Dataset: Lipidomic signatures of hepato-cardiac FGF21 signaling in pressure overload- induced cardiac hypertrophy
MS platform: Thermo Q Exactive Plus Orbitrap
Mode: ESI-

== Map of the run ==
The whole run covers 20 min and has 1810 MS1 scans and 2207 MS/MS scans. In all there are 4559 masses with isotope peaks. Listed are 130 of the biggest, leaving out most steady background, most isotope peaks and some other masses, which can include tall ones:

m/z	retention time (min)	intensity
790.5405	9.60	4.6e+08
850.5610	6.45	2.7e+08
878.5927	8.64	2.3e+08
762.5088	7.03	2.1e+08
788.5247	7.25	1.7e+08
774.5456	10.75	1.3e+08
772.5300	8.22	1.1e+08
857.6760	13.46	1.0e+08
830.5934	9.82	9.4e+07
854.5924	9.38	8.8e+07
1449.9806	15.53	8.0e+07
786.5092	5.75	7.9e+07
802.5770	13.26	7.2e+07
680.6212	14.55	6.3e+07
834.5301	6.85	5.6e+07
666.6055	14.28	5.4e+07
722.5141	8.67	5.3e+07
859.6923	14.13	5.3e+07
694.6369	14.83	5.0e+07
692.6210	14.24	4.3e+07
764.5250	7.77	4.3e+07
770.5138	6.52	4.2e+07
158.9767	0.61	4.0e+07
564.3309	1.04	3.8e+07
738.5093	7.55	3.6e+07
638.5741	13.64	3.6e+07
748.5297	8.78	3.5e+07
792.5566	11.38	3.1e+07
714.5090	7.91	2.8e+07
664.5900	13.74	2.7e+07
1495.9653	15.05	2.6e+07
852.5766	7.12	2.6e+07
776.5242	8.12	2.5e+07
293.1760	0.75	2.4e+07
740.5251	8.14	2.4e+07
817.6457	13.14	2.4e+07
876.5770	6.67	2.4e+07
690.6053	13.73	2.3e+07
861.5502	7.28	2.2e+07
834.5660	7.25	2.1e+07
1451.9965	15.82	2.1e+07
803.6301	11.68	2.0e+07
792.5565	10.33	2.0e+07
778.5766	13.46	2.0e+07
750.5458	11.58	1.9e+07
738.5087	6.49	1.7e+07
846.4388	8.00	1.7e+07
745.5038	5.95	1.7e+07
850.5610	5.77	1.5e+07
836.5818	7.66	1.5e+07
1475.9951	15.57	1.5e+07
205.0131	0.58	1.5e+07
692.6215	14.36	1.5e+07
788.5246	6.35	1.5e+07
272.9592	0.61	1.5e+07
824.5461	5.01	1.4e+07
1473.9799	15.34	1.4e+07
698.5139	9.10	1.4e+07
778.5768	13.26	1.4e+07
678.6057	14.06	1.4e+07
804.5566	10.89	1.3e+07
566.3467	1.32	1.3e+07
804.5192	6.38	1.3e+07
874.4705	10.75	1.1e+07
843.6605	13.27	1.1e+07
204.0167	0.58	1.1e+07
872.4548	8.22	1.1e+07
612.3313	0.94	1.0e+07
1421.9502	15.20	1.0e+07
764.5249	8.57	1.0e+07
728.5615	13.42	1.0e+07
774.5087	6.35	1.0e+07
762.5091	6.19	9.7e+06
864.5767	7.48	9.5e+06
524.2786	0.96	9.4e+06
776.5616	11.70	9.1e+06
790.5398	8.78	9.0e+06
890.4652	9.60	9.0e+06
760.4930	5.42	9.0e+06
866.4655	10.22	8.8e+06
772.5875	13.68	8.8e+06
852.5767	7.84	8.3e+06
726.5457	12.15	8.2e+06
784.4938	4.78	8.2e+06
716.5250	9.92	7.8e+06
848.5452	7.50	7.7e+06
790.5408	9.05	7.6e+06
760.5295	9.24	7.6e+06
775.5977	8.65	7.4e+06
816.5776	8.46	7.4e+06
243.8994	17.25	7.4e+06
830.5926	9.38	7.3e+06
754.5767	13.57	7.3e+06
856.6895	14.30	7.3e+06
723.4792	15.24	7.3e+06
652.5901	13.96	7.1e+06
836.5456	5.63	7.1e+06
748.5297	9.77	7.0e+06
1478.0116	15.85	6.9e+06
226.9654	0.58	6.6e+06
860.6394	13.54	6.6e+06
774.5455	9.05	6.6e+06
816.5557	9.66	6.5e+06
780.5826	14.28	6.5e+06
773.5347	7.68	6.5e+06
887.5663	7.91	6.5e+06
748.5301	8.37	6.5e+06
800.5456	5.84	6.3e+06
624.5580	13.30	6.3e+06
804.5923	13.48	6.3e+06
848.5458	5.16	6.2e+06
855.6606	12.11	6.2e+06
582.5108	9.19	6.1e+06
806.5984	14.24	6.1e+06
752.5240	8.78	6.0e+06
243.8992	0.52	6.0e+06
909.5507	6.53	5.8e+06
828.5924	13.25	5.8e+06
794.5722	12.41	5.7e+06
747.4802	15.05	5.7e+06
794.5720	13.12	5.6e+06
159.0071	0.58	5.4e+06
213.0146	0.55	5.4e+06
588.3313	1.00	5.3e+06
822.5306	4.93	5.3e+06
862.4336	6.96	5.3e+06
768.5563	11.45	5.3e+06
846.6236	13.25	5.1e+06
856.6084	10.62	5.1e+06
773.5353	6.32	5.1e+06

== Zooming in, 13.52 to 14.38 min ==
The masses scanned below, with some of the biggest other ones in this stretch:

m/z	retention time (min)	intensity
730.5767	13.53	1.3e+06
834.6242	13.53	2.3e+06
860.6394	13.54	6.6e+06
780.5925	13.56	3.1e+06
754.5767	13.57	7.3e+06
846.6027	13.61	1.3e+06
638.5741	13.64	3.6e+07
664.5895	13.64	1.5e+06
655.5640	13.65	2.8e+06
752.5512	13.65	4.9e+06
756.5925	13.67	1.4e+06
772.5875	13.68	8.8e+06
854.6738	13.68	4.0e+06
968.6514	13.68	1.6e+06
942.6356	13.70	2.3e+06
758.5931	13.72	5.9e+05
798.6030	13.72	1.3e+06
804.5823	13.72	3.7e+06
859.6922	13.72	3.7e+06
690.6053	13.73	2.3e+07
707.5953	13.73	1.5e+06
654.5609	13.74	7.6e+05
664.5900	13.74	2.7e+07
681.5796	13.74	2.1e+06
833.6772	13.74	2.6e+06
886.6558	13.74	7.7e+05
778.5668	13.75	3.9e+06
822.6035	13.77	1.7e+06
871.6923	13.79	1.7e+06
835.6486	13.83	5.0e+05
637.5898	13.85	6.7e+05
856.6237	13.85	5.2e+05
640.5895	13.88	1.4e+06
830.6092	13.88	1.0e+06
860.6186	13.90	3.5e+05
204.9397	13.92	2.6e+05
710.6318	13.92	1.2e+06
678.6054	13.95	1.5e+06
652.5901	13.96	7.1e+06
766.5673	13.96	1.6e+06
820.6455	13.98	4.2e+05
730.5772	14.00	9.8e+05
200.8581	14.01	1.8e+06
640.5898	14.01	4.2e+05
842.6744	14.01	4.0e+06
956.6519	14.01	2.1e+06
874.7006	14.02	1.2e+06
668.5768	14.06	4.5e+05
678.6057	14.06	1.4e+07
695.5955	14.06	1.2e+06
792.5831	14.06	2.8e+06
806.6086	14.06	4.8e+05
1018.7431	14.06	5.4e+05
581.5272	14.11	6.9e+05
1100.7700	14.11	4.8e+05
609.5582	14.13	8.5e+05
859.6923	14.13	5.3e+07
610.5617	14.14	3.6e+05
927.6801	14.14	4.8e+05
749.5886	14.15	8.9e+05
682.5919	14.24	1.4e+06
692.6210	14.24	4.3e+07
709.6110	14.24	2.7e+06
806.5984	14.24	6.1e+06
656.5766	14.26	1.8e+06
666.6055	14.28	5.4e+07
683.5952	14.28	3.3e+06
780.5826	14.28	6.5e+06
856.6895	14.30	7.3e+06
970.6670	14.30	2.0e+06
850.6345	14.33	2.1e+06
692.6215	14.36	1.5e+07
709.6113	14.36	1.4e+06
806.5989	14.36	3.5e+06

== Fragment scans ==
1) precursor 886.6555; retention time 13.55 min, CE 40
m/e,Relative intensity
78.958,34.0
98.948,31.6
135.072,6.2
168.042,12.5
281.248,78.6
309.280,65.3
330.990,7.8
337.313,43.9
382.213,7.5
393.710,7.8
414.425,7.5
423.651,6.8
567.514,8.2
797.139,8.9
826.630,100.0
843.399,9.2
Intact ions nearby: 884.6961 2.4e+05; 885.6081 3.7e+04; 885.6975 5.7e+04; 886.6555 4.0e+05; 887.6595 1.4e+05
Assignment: Level 3: PC 20:1_20:1 | C48H92NO8P | [M+HCOO]-.
Assigned peaks:
168.042: C4H11NO4P-
281.248: C18H33O2-
309.280: C20H37O2-
567.514: C39H67O2-
826.630: C47H89NO8P- (C2H4O2 lost)

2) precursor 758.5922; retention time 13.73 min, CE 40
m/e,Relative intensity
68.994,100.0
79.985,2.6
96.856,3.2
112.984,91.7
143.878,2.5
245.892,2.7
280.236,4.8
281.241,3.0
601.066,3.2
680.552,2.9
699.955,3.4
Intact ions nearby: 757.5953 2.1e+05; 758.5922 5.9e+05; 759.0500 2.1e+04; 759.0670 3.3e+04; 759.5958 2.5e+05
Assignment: The ion is C44H81NNaO7-. This ion alone may not settle the call. Some main peaks are unassigned, so the spectrum may be mixed.

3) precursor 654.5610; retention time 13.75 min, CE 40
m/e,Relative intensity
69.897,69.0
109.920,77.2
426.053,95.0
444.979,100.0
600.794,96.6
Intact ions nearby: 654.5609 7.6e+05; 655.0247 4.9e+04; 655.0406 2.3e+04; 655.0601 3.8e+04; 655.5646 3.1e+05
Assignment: Likely inorganic or metal-containing ion. Estimated probability 0.65.

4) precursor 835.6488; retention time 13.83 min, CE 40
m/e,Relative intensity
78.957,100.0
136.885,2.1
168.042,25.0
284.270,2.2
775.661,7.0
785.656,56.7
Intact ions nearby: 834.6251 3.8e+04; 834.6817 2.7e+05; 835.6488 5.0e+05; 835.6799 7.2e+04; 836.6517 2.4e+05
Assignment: Best ion formula, uncertain: C46H93ClN2O6P-. Some main peaks are unassigned, so the spectrum may be mixed.

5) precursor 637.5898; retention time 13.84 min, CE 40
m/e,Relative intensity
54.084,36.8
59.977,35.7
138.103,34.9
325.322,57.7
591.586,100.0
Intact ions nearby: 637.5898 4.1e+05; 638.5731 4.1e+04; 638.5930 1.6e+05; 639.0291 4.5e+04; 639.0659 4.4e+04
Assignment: Best ion formula, uncertain: C39H77N2O4-.

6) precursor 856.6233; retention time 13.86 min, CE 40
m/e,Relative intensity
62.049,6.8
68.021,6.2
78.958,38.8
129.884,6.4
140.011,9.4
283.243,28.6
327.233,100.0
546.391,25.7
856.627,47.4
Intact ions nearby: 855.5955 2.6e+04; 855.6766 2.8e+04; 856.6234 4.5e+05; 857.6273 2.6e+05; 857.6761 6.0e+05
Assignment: A weak lead: PE O-46:8, C51H88NO7P, [M-H]-. Estimated probability 0.59.
Assigned peaks:
283.243: C21H31-
327.233: C22H31O2-
546.391: C29H57NO6P-
856.627: C51H87NO7P- (precursor)

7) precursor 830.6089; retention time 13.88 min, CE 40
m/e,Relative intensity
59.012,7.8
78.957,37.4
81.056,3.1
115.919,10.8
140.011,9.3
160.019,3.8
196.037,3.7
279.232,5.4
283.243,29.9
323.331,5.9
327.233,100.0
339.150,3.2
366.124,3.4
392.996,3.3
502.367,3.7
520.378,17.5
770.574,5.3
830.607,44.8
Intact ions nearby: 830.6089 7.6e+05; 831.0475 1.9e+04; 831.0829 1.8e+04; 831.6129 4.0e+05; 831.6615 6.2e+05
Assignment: A weak lead: PE O-44:7, C49H86NO7P, [M-H]-. Estimated probability 0.50.
Assigned peaks:
279.232: C18H31O2-
283.243: C21H31-
323.331: C22H43O-
327.233: C22H31O2-
830.607: C49H85NO7P- (precursor)

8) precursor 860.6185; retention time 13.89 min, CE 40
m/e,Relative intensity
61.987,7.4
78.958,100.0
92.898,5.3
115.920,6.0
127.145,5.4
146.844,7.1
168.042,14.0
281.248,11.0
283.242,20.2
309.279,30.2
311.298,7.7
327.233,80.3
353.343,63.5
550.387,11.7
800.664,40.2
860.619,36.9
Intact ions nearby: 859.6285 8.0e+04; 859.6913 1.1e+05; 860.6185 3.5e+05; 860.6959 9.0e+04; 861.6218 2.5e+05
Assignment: The ion is C50H87NO8P-. Estimated probability 0.91.
Assigned peaks:
168.042: C4H11NO4P-
281.248: C18H33O2-
283.242: C21H31-
309.279: C20H37O2-
327.233: C22H31O2-
353.343: C23H45O2-
550.387: C28H57NO7P-
860.619: C50H87NO8P- (precursor)

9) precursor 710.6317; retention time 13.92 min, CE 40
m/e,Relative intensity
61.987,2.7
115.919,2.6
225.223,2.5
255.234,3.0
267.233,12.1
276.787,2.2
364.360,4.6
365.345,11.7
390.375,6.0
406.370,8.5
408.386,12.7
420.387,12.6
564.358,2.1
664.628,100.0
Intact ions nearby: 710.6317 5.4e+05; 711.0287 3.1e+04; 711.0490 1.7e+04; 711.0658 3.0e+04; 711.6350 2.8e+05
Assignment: The ion is C43H84NO6-. This scan alone may not settle the call.

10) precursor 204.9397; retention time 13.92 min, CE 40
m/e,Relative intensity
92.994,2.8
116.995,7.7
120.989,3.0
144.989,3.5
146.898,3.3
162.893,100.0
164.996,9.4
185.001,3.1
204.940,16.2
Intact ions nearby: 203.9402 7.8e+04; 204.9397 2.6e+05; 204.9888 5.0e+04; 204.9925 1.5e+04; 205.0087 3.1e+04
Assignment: Likely inorganic or metal-containing ion. Estimated probability 0.80.

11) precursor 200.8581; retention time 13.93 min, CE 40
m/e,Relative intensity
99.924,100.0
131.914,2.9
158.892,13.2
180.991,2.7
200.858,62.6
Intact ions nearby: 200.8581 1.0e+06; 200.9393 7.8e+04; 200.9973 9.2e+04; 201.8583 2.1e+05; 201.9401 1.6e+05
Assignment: Likely inorganic or metal-containing ion. Estimated probability 0.80.

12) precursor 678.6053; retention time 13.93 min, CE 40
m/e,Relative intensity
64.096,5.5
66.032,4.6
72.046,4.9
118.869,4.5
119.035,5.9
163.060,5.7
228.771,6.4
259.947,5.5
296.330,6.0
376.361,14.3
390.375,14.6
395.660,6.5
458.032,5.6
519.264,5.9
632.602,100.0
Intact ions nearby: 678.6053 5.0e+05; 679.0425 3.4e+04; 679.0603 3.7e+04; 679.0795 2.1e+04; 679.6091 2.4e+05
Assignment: The ion is C42H80NO5-. This scan alone may not settle the call.

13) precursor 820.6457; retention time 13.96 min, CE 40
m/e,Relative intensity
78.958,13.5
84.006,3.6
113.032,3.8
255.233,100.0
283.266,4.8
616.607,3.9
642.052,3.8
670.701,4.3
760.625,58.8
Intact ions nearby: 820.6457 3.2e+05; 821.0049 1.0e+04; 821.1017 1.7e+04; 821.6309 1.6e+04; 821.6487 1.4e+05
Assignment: A weak lead: PC O-36:0, C44H90NO7P, [M+HCOO]-. Estimated probability 0.62.
Assigned peaks:
255.233: C16H31O2-

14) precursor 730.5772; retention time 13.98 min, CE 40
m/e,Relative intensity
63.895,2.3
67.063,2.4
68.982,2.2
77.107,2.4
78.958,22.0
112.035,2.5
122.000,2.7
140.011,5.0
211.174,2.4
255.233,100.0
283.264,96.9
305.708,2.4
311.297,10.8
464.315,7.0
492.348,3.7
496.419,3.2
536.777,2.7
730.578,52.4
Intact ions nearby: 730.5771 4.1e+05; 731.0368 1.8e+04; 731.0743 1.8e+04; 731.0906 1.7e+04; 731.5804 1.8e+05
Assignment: C41H81NO7P-; most likely C41H82NO7P as [M-H]-. No structure assigned. Estimated probability 0.94. Likely class: Glycerophospholipids.
Assigned peaks:
140.011: C2H7NO4P-
255.233: C16H31O2-
283.264: C18H35O2-
464.315: C23H47NO6P-
730.578: C41H81NO7P- (precursor)

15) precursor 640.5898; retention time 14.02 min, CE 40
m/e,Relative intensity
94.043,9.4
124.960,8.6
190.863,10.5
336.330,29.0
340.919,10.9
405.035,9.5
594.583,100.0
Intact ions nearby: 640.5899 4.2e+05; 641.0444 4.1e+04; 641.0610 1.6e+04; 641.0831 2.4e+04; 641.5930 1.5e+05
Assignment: Best ion formula, uncertain: C39H78NO5-. Estimated probability 0.86. Likely class: Sphingolipids.
Assigned peaks:
594.583: C38H76NO3- (CH2O2 lost)

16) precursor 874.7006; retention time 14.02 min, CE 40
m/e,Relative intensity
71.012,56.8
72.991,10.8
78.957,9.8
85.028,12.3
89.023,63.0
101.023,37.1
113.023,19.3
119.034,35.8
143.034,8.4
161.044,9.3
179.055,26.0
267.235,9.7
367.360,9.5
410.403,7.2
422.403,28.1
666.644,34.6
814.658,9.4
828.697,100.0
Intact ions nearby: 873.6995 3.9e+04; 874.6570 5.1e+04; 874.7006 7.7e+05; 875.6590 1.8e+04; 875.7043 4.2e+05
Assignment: The ion is C49H96NO11-. This scan alone may not settle the call.

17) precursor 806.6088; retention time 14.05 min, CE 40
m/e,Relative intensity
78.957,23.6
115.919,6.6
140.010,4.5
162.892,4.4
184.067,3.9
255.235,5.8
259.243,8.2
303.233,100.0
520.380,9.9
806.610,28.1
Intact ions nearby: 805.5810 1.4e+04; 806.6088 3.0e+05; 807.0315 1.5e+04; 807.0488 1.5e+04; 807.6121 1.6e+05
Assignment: C47H85NO7P-; most likely C47H86NO7P as [M-H]-. No structure assigned. Estimated probability 0.77. Likely class: Glycerophospholipids. This scan alone may not settle the call.
Assigned peaks:
259.243: C19H31-
303.233: C20H31O2-
806.610: C47H85NO7P- (precursor)

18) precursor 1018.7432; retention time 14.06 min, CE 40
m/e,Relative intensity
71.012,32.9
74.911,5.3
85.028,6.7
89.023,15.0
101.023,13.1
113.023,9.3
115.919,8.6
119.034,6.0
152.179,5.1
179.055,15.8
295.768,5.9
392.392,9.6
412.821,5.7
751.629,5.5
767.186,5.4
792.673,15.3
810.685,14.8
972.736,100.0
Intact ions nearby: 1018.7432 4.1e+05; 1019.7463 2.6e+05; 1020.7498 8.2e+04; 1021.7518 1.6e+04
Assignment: Best ion formula, uncertain: C55H104NO15-. Estimated probability 0.77. Likely class: Sphingolipids.
Assigned peaks:
119.034: C4H7O4-
751.629: C42H87O10-
792.673: C48H90NO7-
972.736: C54H102NO13- (CH2O2 lost)

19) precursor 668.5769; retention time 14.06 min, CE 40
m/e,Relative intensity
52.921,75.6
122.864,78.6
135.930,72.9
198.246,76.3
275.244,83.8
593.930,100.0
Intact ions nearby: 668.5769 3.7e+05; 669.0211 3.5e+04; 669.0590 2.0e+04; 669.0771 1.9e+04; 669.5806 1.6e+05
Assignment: Likely inorganic or metal-containing ion. Estimated probability 0.65.

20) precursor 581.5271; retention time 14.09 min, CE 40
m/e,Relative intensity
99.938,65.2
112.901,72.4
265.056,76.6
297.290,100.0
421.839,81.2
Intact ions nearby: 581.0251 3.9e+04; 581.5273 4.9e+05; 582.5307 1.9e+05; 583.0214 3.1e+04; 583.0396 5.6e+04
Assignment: Best ion formula, uncertain: C35H69N2O4-. Some main peaks are unassigned, so the spectrum may be mixed.

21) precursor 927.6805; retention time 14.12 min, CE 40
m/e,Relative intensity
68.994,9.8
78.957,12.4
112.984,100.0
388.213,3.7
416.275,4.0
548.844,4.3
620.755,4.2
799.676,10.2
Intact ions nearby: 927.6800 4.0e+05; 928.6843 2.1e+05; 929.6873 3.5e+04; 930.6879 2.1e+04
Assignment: The ion is C49H97N2NaO10P-. This ion alone may not settle the call.

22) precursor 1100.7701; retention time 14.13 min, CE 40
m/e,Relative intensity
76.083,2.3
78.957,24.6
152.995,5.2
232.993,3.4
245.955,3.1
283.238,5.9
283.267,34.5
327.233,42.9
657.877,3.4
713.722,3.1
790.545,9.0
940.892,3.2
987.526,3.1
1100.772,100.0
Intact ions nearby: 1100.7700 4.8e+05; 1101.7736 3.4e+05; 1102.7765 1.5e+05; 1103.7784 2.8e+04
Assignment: Best ion formula, uncertain: C67H107NO9P-.

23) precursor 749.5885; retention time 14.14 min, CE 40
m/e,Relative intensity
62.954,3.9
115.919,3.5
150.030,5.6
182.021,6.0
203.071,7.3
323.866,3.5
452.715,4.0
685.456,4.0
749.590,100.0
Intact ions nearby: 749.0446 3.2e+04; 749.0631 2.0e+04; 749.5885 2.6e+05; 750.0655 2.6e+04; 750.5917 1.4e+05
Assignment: Tentatively 4-hydroxy-3-all-trans-nonaprenylbenzoic acid, CC(C)=CCCC(C)=CCCC(C)=CCCC(C)=CCCC(C)=CCCC(C)=CCCC(C)=CCCC(C)=CCCC(C)=CCc1cc(C(=O)O)ccc1O (C52H78O3, [M-H]-).

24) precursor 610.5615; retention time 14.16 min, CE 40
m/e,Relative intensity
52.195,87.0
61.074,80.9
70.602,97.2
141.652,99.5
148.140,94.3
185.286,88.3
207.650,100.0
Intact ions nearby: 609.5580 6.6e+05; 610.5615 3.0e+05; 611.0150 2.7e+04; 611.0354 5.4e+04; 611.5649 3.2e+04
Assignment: Best ion formula, uncertain: C37H73N2O4-. The selected precursor is its M+1 isotope peak.

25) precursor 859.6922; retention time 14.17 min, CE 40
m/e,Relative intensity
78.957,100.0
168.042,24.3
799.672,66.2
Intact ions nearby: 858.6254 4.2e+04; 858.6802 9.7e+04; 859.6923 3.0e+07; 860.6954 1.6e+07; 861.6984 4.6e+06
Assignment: The ion is C48H96N2O8P-. Some main peaks are unassigned, so the spectrum may be mixed.

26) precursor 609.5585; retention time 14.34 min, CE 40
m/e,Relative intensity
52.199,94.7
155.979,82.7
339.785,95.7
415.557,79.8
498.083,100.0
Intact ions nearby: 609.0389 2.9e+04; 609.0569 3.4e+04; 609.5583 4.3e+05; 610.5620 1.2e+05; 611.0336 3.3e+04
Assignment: Best ion formula, uncertain: C37H73N2O4-. This scan alone may not settle the call. Some main peaks are unassigned, so the spectrum may be mixed.

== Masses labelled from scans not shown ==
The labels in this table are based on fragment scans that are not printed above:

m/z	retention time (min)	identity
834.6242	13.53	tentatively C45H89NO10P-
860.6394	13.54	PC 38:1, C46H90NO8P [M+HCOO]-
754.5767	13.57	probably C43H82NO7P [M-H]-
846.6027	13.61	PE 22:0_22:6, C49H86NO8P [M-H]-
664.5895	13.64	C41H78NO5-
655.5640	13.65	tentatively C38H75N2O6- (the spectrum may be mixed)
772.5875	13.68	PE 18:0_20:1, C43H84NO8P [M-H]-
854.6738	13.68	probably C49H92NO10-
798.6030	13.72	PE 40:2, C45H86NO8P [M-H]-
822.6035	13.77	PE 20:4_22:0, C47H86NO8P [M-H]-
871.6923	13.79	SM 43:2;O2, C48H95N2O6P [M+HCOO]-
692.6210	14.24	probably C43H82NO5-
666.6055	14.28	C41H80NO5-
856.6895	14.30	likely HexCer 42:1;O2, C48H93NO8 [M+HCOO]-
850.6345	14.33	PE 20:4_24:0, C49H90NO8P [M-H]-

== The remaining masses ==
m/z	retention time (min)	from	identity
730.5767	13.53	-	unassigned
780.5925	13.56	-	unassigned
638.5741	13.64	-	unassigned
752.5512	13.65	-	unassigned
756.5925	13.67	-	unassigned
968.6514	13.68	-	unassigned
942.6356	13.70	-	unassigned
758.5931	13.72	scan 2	probably C44H81NNaO7- (the spectrum may be mixed)
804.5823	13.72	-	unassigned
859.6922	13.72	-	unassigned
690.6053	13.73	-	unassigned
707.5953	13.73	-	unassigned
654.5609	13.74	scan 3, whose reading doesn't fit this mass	unassigned
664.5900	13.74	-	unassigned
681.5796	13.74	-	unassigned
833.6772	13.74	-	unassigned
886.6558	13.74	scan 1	PC 20:1_20:1, C48H92NO8P [M+HCOO]-
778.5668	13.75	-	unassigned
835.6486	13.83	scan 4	tentatively C46H93ClN2O6P- (the spectrum may be mixed)
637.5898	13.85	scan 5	tentatively C39H77N2O4-
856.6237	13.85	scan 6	tentatively PE O-46:8, C51H88NO7P [M-H]-
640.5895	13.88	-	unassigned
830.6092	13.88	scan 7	tentatively PE O-44:7, C49H86NO7P [M-H]-
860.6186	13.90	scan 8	C50H87NO8P-
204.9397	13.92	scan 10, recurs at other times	probably an inorganic or metal-containing ion (perhaps background, or a peak's tail)
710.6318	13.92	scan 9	probably C43H84NO6-
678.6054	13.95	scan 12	probably C42H80NO5-
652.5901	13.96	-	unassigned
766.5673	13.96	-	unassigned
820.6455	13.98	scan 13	tentatively PC O-36:0, C44H90NO7P [M+HCOO]-
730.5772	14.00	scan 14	probably C41H82NO7P [M-H]-
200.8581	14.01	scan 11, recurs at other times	probably an inorganic or metal-containing ion (perhaps background, or a peak's tail)
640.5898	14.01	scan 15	tentatively C39H78NO5-
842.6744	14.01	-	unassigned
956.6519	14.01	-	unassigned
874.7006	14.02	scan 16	probably C49H96NO11-
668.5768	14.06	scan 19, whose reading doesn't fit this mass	unassigned
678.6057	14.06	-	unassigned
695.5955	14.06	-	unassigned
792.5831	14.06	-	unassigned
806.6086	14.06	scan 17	probably C47H86NO7P [M-H]-
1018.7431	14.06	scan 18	tentatively C55H104NO15-
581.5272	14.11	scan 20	tentatively C35H69N2O4- (the spectrum may be mixed)
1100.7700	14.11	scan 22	tentatively C67H107NO9P-
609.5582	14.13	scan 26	tentatively C37H73N2O4- (the spectrum may be mixed)
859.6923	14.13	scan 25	probably C48H96N2O8P- (the spectrum may be mixed)
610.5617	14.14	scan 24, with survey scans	probably an isotope peak of 609.5582
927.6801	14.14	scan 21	probably C49H97N2NaO10P-
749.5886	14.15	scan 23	tentatively 4-hydroxy-3-all-trans-nonaprenylbenzoic acid, C52H78O3 [M-H]-
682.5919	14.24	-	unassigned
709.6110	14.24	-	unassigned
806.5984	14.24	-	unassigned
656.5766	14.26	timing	probably [M+Cl]- of the molecule that gives 666.6055 (C40H79NO3)
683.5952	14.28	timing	probably [M+NO3]- of the molecule that gives 666.6055 (C40H79NO3)
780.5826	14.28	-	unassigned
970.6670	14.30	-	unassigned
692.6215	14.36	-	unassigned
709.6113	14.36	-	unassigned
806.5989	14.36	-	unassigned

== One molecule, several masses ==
- At 14.28 min, 3 masses probably come from one molecule, C40H79NO3: 666.6055 [M+HCOO]-, 656.5766 [M+Cl]- and 683.5952 [M+NO3]-.